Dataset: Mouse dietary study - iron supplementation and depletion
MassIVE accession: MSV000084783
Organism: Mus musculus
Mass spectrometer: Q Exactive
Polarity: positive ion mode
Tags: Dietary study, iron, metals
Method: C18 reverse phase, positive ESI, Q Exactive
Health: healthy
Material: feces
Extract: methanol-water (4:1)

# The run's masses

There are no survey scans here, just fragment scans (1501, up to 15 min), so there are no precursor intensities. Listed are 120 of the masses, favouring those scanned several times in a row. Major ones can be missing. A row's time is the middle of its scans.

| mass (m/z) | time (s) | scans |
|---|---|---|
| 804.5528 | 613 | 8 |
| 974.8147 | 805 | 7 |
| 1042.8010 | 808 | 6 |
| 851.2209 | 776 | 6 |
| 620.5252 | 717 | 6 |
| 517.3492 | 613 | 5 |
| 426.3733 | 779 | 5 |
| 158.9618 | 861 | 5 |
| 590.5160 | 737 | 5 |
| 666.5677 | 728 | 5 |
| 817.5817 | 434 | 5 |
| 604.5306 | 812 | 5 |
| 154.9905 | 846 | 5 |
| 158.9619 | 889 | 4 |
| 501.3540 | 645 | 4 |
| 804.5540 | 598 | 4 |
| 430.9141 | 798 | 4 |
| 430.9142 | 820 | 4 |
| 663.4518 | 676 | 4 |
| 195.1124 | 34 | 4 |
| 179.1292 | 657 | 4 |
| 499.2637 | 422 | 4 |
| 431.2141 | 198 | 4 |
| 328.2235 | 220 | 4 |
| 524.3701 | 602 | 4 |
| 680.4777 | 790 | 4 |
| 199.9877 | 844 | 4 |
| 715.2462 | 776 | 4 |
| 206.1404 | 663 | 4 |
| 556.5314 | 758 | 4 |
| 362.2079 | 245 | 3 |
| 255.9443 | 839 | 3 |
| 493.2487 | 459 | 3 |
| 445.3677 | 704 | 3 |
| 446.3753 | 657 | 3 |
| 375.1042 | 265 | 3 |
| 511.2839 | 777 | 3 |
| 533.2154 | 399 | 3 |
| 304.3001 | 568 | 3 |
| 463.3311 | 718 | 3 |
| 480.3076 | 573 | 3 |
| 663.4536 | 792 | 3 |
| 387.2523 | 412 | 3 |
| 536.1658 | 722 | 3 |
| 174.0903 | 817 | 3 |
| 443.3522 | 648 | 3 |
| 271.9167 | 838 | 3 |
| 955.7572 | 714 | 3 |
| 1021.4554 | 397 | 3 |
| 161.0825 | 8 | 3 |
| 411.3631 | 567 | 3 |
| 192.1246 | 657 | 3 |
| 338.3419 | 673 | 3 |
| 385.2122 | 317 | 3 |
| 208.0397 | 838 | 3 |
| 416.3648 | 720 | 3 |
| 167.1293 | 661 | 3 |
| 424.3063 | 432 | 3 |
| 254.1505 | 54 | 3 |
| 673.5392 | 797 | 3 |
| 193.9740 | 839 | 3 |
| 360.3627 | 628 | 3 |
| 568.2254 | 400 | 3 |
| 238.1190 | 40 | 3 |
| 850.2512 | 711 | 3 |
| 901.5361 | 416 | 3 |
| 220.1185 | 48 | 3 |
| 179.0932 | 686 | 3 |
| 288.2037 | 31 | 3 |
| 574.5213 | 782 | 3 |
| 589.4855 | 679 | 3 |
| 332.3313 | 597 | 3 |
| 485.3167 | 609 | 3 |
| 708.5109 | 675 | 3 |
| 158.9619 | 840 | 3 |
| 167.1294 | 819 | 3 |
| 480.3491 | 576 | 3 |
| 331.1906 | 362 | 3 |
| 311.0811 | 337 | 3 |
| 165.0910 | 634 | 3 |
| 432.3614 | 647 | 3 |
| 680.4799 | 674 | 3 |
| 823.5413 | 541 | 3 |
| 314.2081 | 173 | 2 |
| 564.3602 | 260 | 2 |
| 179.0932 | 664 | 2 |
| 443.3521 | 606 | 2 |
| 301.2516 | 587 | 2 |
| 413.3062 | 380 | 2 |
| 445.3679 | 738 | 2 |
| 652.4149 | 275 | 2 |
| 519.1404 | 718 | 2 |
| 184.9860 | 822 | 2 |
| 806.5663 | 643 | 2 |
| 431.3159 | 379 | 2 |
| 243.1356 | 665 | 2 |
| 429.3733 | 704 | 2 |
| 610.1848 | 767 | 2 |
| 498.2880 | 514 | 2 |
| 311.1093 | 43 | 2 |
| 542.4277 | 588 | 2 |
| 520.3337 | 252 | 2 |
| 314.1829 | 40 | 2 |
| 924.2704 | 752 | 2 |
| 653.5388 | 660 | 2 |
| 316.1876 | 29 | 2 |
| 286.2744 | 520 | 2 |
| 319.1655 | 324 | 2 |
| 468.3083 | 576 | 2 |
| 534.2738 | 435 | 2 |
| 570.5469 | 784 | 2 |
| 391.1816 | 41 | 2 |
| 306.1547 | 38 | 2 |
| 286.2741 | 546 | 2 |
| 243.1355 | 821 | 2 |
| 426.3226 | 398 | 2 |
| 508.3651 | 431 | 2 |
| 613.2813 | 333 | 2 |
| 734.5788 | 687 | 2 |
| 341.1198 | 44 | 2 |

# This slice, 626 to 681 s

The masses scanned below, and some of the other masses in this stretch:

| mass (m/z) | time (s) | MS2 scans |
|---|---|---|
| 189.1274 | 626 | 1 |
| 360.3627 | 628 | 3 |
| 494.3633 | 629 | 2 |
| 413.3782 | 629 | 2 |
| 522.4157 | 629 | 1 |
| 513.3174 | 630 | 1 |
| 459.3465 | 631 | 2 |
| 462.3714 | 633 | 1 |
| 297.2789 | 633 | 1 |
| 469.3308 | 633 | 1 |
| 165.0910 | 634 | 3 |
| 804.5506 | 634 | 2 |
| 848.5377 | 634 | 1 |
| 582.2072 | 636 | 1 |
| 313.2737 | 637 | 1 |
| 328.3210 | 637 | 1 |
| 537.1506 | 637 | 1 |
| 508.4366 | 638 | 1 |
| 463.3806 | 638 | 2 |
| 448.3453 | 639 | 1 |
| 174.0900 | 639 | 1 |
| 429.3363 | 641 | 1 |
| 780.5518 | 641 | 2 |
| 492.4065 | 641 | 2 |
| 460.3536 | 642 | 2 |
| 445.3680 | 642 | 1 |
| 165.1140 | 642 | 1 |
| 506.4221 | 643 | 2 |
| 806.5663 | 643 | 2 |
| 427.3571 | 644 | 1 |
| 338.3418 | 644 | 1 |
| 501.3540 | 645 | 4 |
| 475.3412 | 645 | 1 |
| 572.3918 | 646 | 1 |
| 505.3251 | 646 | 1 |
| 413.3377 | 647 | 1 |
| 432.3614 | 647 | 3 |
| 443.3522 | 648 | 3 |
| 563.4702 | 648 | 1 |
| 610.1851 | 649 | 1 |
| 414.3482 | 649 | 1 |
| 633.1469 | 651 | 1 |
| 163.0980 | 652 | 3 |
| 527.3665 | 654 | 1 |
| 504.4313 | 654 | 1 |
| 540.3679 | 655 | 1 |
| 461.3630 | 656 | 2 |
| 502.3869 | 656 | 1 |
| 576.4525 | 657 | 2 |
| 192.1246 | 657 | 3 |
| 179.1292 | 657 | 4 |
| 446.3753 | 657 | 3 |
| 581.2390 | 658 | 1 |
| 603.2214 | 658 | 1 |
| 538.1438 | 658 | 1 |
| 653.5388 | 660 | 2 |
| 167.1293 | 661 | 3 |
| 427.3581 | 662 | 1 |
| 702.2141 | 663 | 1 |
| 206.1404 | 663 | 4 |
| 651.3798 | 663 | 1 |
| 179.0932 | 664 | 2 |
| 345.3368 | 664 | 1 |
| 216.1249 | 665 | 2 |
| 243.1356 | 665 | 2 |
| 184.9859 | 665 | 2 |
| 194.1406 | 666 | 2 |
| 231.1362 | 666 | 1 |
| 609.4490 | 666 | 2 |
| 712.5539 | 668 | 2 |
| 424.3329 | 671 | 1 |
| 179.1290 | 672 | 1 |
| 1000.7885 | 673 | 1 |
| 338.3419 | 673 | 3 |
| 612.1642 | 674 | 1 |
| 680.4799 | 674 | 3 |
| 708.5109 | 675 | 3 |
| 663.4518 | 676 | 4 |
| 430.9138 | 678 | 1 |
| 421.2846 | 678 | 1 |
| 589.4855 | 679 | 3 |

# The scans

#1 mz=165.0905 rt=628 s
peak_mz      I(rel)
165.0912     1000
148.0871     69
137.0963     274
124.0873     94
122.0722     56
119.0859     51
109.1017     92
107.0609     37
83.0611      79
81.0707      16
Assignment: The ion is C10H13O2+. May be an in-source fragment.
Fragment ions:
- m/z 165.0912 C10H13O2+ precursor
- m/z 137.0963 C9H13O+ (CO lost)
- m/z 122.0722 C8H10O+•
- m/z 119.0859 C9H11+ (CH2O2 lost)
- m/z 109.1017 C8H13+ (C2O2 lost)
- m/z 81.0707 C6H9+ (C4H4O2 lost)

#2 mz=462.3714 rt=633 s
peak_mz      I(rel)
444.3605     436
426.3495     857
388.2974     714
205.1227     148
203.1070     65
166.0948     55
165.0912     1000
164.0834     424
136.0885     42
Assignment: Neutral losses: H2O to 444.3605, 2 H2O to 426.3495. Candidate ion formulas, none certain: C25H53NO4P+ 0.89. Top candidate: [M+H]+ of C25H52NO4P. If C25H53NO4P+: assigned ions: 444.3605 C25H51NO3P+, 388.2974 C21H43NO3P+.

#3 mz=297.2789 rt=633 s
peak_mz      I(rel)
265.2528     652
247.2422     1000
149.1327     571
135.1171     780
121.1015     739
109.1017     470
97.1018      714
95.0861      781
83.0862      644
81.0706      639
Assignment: C19H37O2+; most likely C19H36O2 as [M+H]+. No structure assigned. Class: Fatty Acyls.
Fragment ions:
- m/z 265.2528 C18H33O+ (CH4O lost)
- m/z 247.2422 C18H31+
- m/z 149.1327 C11H17+
- m/z 135.1171 C10H15+
- m/z 121.1015 C9H13+
- m/z 109.1017 C8H13+ (C11H24O2 lost)
- m/z 97.1018 C7H13+
- m/z 95.0861 C7H11+
- m/z 83.0862 C6H11+
- m/z 81.0706 C6H9+

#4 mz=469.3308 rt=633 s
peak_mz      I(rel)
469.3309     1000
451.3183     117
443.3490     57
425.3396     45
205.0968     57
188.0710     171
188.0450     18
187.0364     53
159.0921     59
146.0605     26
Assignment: Low-mass fragments fit 159.0921 C10H11N2+. Possible markers: 159.0921 (tryptophan immonium).

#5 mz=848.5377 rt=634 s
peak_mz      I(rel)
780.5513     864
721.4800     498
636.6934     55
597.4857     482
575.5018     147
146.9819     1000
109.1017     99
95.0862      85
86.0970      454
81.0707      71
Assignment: Low-mass fragments fit 109.1017 C8H13+, 95.0862 C7H11+, 86.0970 C5H12N+, 81.0707 C6H9+. Possible markers: 86.0970 (leucine or isoleucine immonium).

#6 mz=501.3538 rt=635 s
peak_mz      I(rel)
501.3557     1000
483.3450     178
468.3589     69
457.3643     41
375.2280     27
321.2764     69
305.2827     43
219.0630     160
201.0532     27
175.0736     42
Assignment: C29H50NaO5+; most likely C29H50O5 as [M+Na]+. No structure assigned.
Fragment ions:
- m/z 501.3557 C29H50NaO5+ precursor
- m/z 483.3450 C29H48NaO4+ (H2O lost)
- m/z 457.3643 C28H50NaO3+ (CO2 lost)
- m/z 321.2764 C19H38NaO2+ (C10H12O3 lost)
- m/z 305.2827 C19H38NaO+ (C10H12O4 lost)
- m/z 219.0630 C10H12NaO4+
- m/z 201.0532 C10H10NaO3+
- m/z 175.0736 C9H12NaO2+

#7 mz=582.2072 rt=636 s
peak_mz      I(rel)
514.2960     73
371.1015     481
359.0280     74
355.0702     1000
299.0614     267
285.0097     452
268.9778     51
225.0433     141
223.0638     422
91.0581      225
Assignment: Reads as siloxane background ion.

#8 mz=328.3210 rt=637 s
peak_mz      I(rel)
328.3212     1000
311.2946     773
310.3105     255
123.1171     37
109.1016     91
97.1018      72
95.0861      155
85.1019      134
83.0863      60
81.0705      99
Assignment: [M+H]+ of C20H41NO2; probably NAE 18:0, CCCCCCCCCCCCCCCCCC(=O)NCCO or a near isomer. Class: Organonitrogen compounds.
Fragment ions:
- m/z 328.3212 C20H42NO2+ precursor
- m/z 311.2946 C20H39O2+ (NH3 lost)
- m/z 310.3105 C20H40NO+ (H2O lost)
- m/z 123.1171 C9H15+
- m/z 109.1016 C8H13+
- m/z 97.1018 C7H13+
- m/z 95.0861 C7H11+
- m/z 85.1019 C6H13+
- m/z 83.0863 C6H11+
- m/z 81.0705 C6H9+

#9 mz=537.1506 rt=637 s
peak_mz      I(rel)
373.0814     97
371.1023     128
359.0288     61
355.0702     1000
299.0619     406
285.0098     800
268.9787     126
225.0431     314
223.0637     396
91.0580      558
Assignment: Reads as siloxane background ion.

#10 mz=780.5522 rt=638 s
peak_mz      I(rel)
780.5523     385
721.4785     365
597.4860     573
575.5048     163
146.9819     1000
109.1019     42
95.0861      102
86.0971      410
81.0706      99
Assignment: The ion is C42H80NNaO8P+. Class: Glycerophospholipids.
Fragment ions:
- m/z 780.5523 C42H80NNaO8P+ precursor
- m/z 721.4785 C39H71NaO8P+ (C3H9N lost)
- m/z 146.9819 C2H5NaO4P+
- m/z 109.1019 C8H13+
- m/z 95.0861 C7H11+
- m/z 86.0971 C5H12N+
- m/z 81.0706 C6H9+

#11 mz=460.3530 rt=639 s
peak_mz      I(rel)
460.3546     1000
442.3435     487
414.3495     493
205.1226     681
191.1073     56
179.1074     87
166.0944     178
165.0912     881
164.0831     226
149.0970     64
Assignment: Best formula C27H45N3O3 as [M+H]+; not identified further.
Fragment ions:
- m/z 460.3546 C27H46N3O3+ precursor
- m/z 442.3435 C27H44N3O2+ (H2O lost)
- m/z 414.3495 C26H44N3O+ (CH2O2 lost)
- m/z 205.1226 C13H17O2+
- m/z 191.1073 C12H15O2+
- m/z 179.1074 C11H15O2+
- m/z 165.0912 C10H13O2+
- m/z 164.0831 C8H10N3O+
- m/z 149.0970 C10H13O+

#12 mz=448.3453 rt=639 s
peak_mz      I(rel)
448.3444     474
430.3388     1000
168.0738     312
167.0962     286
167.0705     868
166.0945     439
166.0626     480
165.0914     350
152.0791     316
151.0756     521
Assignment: Unknown.

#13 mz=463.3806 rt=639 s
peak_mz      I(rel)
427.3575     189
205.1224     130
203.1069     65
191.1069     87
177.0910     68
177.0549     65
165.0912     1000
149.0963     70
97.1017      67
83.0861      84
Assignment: C29H51O4+; most likely C29H50O4 as [M+H]+. No structure assigned. Class: Prenol lipids.
Fragment ions:
- m/z 427.3575 C29H47O2+ (2 H2O lost)
- m/z 205.1224 C13H17O2+
- m/z 203.1069 C13H15O2+
- m/z 191.1069 C12H15O2+
- m/z 177.0910 C11H13O2+
- m/z 177.0549 C10H9O3+
- m/z 165.0912 C10H13O2+
- m/z 149.0963 C10H13O+
- m/z 97.1017 C7H13+
- m/z 83.0861 C6H11+
Structure candidates for C29H50O4 [M+H]+, most likely first:
- 24% Cc1c(C)c2c(c(C)c1O)CCC(C)(CCCC(C)CCCC(C)(O)CCCC(C)(C)O)O2
- 9% Cc1c(C)c2c(c(C)c1O)CCC(C)(CCCC(C)CC(O)CC(C)CCCC(C)(C)O)O2
- 67% none of these

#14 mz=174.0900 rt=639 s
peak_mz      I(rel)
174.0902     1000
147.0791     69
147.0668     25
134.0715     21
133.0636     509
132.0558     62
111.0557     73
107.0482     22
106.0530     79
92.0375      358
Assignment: Neutral losses: HCN to 147.0791. Low-mass fragments fit 132.0558 C7H6N3+.

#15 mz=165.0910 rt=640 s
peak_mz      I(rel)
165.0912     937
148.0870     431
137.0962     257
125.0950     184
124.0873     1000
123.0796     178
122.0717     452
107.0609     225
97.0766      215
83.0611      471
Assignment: Tentative composition C10H13O2+. A better scan would help confirm this.

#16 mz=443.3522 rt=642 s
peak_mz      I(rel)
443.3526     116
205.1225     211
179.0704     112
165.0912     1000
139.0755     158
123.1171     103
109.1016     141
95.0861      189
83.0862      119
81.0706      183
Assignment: The ion is C29H47O3+.
Fragment ions:
- m/z 443.3526 C29H47O3+ precursor
- m/z 205.1225 C13H17O2+
- m/z 179.0704 C10H11O3+
- m/z 165.0912 C10H13O2+
- m/z 139.0755 C8H11O2+
- m/z 123.1171 C9H15+
- m/z 109.1016 C8H13+
- m/z 95.0861 C7H11+
- m/z 83.0862 C6H11+
- m/z 81.0706 C6H9+

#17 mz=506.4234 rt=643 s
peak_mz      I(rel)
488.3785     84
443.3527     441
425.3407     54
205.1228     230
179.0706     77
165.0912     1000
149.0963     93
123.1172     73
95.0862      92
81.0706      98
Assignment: Tentative composition C31H56NO4+.
Fragment ions:
- m/z 443.3527 C29H47O3+
- m/z 425.3407 C29H45O2+
- m/z 205.1228 C13H17O2+
- m/z 179.0706 C10H11O3+
- m/z 165.0912 C10H13O2+
- m/z 149.0963 C10H13O+
- m/z 123.1172 C9H15+
- m/z 95.0862 C7H11+
- m/z 81.0706 C6H9+
Structure candidates for C31H52O4 [M+NH4]+, most likely first:
- 16% CCOC(=O)C(C)CCCC(C)CCCC(C)CCCC1(C)CCc2c(C)c(O)c(C)c(C)c2O1 (in silico)
- 84% none of these

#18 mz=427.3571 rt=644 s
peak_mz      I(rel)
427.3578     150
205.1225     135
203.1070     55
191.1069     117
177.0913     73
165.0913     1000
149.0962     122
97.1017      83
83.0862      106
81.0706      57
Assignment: The ion is C29H47O2+. Class: Prenol lipids.
Fragment ions:
- m/z 427.3578 C29H47O2+ precursor
- m/z 205.1225 C13H17O2+
- m/z 203.1070 C13H15O2+
- m/z 191.1069 C12H15O2+
- m/z 177.0913 C11H13O2+
- m/z 165.0913 C10H13O2+
- m/z 149.0962 C10H13O+
- m/z 97.1017 C7H13+
- m/z 83.0862 C6H11+
- m/z 81.0706 C6H9+

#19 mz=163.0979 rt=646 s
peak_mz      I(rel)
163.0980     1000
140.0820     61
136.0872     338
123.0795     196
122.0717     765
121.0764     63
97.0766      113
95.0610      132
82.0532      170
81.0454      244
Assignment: The ion is C8H11N4+.
Fragment ions:
- m/z 163.0980 C8H11N4+ precursor
- m/z 136.0872 C7H10N3+ (HCN lost)
- m/z 123.0795 C6H9N3+•
- m/z 122.0717 C6H8N3+ (C2H3N lost)
- m/z 121.0764 C7H9N2+ (CH2N2 lost)
- m/z 97.0766 C5H9N2+ (C3H2N2 lost)
- m/z 95.0610 C5H7N2+ (C3H4N2 lost)
- m/z 81.0454 C4H5N2+ (C4H6N2 lost)

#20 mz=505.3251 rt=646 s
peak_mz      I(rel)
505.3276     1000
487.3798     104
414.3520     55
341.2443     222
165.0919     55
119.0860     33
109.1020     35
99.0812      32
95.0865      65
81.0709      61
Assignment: Low-mass fragments fit 165.0919 C10H13O2+, 119.0860 C9H11+, 109.1020 C8H13+, 99.0812 C6H11O+, 95.0865 C7H11+.

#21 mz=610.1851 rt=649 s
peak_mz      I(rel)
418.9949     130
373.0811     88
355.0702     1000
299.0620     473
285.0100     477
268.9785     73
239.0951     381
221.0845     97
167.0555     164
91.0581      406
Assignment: Reads as siloxane background ion.

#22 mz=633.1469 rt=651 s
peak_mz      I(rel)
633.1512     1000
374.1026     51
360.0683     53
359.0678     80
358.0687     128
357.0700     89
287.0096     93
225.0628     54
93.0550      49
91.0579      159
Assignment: Low-mass fragments fit 93.0550 C3H9O3+.

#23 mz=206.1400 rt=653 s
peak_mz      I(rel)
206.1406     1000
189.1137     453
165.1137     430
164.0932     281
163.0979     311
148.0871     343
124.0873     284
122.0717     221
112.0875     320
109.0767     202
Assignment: The ion is C10H16N5+. A better scan would help confirm this.
Fragment ions:
- m/z 206.1406 C10H16N5+ precursor
- m/z 189.1137 C10H13N4+ (NH3 lost)
- m/z 165.1137 C8H13N4+ (C2H3N lost)
- m/z 164.0932 C7H10N5+ (C3H6 lost)
- m/z 163.0979 C8H11N4+ (C2H5N lost)
- m/z 148.0871 C8H10N3+ (C2H6N2 lost)
- m/z 124.0873 C6H10N3+ (C4H6N2 lost)
- m/z 122.0717 C6H8N3+ (C4H8N2 lost)
- m/z 112.0875 C5H10N3+ (C5H6N2 lost)
- m/z 109.0767 C6H9N2+ (C4H7N3 lost)

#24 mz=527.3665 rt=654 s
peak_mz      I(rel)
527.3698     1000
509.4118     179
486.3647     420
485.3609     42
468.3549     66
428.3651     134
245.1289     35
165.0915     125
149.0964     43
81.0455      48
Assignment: Low-mass fragments fit 149.0964 C10H13O+, 81.0455 C4H5N2+.

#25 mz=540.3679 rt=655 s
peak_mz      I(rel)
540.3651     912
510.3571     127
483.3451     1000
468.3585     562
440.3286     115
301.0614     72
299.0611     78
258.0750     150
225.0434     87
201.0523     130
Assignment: Neutral losses: CH2O to 510.3571. Candidate ion formulas, none certain: C26H55NO8P+ 0.16.

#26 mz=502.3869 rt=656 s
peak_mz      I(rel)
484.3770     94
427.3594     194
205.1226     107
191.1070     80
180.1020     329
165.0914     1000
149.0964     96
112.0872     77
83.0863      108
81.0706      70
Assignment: Tentative composition C31H52NO4+. This ion alone may not settle the call.
Fragment ions:
- m/z 427.3594 C29H47O2+ (C2H5NO2 lost)
- m/z 205.1226 C13H17O2+
- m/z 191.1070 C12H15O2+
- m/z 180.1020 C10H14NO2+
- m/z 165.0914 C10H13O2+
- m/z 149.0964 C10H13O+
- m/z 83.0863 C6H11+
- m/z 81.0706 C6H9+

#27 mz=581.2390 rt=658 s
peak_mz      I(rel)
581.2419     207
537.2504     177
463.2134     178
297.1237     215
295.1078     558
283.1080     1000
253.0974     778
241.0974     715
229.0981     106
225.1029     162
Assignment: C33H33N4O6+; most likely C33H32N4O6 as [M+H]+. No structure assigned. Class: Tetrapyrroles and derivatives.
Fragment ions:
- m/z 581.2419 C33H33N4O6+ precursor
- m/z 537.2504 C32H33N4O4+ (CO2 lost)
- m/z 297.1237 C17H17N2O3+
- m/z 295.1078 C17H15N2O3+
- m/z 283.1080 C16H15N2O3+
- m/z 253.0974 C15H13N2O2+
- m/z 241.0974 C14H13N2O2+
- m/z 229.0981 C13H13N2O2+
- m/z 225.1029 C14H13N2O+
Structure candidates for C33H32N4O6 [M+H]+, most likely first:
- 7% C#CC1=C(C)C(=O)NC1=Cc1[nH]c(C=C2N=C(C=C3NC(=O)C(C=C)=C3C)C(C)=C2CCC(=O)O)c(CCC(=O)O)c1C (in silico)
- 3% C=CC1=C(C)C(=Cc2[nH]c(C=C3NC(=O)C(C=CC(=O)O)=C3C)c(C)c2C=C)N=C1C=C1NC(=O)C(CCC(=O)O)=C1C (in silico)
- 90% none of these

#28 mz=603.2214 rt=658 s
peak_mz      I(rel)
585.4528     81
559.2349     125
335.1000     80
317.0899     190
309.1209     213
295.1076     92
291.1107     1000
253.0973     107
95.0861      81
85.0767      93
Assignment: Comes out with scan 27, and the two masses fit one molecule, C33H32N4O6, as [M+H]+ there and [M+Na]+ here. So this ion is probably C33H32N4NaO6+.
Fragment ions:
- m/z 559.2349 C32H32N4NaO4+ (CO2 lost)
- m/z 295.1076 C17H15N2O3+
- m/z 253.0973 C15H13N2O2+
- m/z 95.0861 C7H11+
- m/z 85.0767 C4H9N2+

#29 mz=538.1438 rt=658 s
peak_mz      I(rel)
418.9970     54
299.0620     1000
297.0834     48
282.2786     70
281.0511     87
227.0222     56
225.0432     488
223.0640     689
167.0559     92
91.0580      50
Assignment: Reads as siloxane background ion.

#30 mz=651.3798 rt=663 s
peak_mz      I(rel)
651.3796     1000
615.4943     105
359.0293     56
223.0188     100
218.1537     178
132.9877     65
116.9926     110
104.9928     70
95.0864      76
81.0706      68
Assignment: Low-mass fragments fit 95.0864 C7H11+, 81.0706 C6H9+.

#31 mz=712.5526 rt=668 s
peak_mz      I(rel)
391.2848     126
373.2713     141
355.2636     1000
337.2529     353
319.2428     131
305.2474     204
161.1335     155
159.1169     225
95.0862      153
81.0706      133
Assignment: Candidate ion formulas, none certain: C44H74NO6+ 0.78. Top candidate: [M+NH4]+ of C44H70O6. If C44H74NO6+: fragment formulas: 391.2848 C24H39O4+, 355.2636 C24H35O2+, 337.2529 C24H33O+, 319.2428 C24H31+, 305.2474 C20H33O2+, 161.1335 C12H17+, 159.1169 C12H15+, 95.0862 C7H11+, 81.0706 C6H9+.

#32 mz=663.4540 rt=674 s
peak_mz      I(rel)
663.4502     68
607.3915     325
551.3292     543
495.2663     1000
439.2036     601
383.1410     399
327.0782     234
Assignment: Tris(2,4-di-tert-butylphenyl)phosphate, C42H63O4P, [M+H]+, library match (level 2). SMILES CC(C)(C)c1ccc(OP(=O)(Oc2ccc(C(C)(C)C)cc2C(C)(C)C)Oc2ccc(C(C)(C)C)cc2C(C)(C)C)c(C(C)(C)C)c1. Compound class: Organic acids and derivatives / Organic phosphoric acids and derivatives.
Fragment ions:
- m/z 663.4502 C42H64O4P+ precursor
- m/z 607.3915 C38H56O4P+ (C4H8 lost)
- m/z 551.3292 C34H48O4P+ (C8H16 lost)
- m/z 495.2663 C30H40O4P+ (C12H24 lost)
- m/z 439.2036 C26H32O4P+
- m/z 383.1410 C22H24O4P+

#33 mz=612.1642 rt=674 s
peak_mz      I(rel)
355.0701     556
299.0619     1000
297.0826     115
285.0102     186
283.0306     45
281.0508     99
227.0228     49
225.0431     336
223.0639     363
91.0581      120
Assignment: Reads as siloxane background ion.

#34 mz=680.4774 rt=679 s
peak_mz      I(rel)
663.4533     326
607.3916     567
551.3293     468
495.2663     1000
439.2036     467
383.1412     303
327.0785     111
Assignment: Elutes with scan 32, and the two masses fit one molecule, C42H63O4P, as [M+H]+ there and [M+NH4]+ here. [M+NH4]+ of C42H63O4P, probably Tris(2,4-di-tert-butylphenyl)phosphate, CC(C)(C)c1ccc(OP(=O)(Oc2ccc(C(C)(C)C)cc2C(C)(C)C)Oc2ccc(C(C)(C)C)cc2C(C)(C)C)c(C(C)(C)C)c1. Class: Organic phosphoric acids and derivatives.
Fragment ions:
- m/z 663.4533 C42H64O4P+ (NH3 lost)
- m/z 607.3916 C38H56O4P+ (C4H11N lost)
- m/z 551.3293 C34H48O4P+ (C8H19N lost)
- m/z 495.2663 C30H40O4P+ (C12H27N lost)
- m/z 439.2036 C26H32O4P+
- m/z 383.1412 C22H24O4P+
- m/z 327.0785 C18H16O4P+
Structure candidates for C42H63O4P [M+NH4]+, most likely first:
- 83% Tris(2,4-di-tert-butylphenyl)phosphate, CC(C)(C)c1ccc(OP(=O)(Oc2ccc(C(C)(C)C)cc2C(C)(C)C)Oc2ccc(C(C)(C)C)cc2C(C)(C)C)c(C(C)(C)C)c1
- 17% none of these

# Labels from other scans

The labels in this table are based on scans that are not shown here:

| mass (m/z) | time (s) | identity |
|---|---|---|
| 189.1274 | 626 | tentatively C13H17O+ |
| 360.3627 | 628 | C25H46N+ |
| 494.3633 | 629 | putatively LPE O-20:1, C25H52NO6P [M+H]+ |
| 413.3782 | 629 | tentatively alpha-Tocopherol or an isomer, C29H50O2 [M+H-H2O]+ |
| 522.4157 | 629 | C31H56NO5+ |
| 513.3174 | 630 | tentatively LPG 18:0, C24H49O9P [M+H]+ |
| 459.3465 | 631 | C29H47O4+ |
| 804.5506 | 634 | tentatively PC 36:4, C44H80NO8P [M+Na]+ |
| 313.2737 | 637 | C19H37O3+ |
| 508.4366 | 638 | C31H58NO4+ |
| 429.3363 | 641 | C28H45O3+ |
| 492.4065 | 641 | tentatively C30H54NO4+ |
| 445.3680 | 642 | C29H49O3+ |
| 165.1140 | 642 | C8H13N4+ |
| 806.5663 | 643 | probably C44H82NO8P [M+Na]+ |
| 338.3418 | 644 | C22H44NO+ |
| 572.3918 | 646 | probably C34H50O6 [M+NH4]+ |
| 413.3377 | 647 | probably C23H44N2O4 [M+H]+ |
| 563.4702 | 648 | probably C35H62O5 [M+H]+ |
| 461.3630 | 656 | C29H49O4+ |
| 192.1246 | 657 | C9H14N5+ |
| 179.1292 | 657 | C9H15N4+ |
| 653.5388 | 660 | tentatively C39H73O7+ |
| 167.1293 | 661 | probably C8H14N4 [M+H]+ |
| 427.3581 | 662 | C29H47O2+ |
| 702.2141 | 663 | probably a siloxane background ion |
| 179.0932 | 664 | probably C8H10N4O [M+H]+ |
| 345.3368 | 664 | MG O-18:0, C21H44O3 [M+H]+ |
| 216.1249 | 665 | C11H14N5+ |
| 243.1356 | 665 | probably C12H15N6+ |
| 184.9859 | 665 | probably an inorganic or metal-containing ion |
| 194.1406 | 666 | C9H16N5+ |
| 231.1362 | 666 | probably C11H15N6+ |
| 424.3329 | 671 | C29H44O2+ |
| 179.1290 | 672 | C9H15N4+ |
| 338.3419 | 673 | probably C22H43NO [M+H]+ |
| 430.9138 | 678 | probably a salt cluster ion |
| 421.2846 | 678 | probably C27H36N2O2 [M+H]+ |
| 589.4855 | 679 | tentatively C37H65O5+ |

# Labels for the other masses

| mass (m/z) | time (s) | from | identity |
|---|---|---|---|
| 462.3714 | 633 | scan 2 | unknown |
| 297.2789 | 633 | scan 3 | probably C19H36O2 [M+H]+ |
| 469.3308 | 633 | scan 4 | unknown |
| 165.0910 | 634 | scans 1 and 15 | C10H13O2+ |
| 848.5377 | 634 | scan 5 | unknown |
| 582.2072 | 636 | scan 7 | probably a siloxane background ion |
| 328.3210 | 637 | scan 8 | likely NAE 18:0 or an isomer, C20H41NO2 [M+H]+ |
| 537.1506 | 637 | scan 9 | probably a siloxane background ion |
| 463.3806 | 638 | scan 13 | probably C29H50O4 [M+H]+ |
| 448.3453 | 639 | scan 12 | unknown |
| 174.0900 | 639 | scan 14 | unknown |
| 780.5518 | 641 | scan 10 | C42H80NNaO8P+ |
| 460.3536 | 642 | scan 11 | probably C27H45N3O3 [M+H]+ |
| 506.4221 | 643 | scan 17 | tentatively C31H56NO4+ |
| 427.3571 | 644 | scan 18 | C29H47O2+ |
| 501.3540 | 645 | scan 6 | probably C29H50O5 [M+Na]+ |
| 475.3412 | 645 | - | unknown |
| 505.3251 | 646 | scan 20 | unknown |
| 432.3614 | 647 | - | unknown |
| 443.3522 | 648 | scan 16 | C29H47O3+ |
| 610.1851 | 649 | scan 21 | probably a siloxane background ion |
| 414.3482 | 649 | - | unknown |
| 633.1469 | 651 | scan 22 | unknown |
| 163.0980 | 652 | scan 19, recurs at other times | C8H11N4+ (perhaps background, or a peak's tail) |
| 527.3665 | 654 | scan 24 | unknown |
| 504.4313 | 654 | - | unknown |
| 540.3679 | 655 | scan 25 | unknown |
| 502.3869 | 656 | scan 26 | tentatively C31H52NO4+ |
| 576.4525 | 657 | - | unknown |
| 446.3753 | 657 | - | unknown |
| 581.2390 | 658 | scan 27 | probably C33H32N4O6 [M+H]+ |
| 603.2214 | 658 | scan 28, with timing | probably [M+Na]+ of the molecule that gives 581.2390 (C33H32N4O6) |
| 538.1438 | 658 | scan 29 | probably a siloxane background ion |
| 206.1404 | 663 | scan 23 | probably C10H16N5+ |
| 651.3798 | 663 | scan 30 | unknown |
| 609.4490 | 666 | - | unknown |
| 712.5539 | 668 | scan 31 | unknown |
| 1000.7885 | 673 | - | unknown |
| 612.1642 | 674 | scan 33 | probably a siloxane background ion |
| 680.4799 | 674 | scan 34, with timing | probably [M+NH4]+ of the molecule that gives 663.4518 (putatively Tris(2,4-di-tert-butylphenyl)phosphate), usually a lab contaminant |
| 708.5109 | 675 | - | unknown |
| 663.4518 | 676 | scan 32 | putatively Tris(2,4-di-tert-butylphenyl)phosphate, C42H63O4P [M+H]+, usually a lab contaminant |

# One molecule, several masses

- At 658 s, 2 masses probably come from one molecule, C33H32N4O6: 581.2390 [M+H]+ and 603.2214 [M+Na]+.
- At 676 s, 2 masses probably come from one molecule, putatively Tris(2,4-di-tert-butylphenyl)phosphate (C42H63O4P), usually a lab contaminant: 663.4518 [M+H]+ and 680.4799 [M+NH4]+.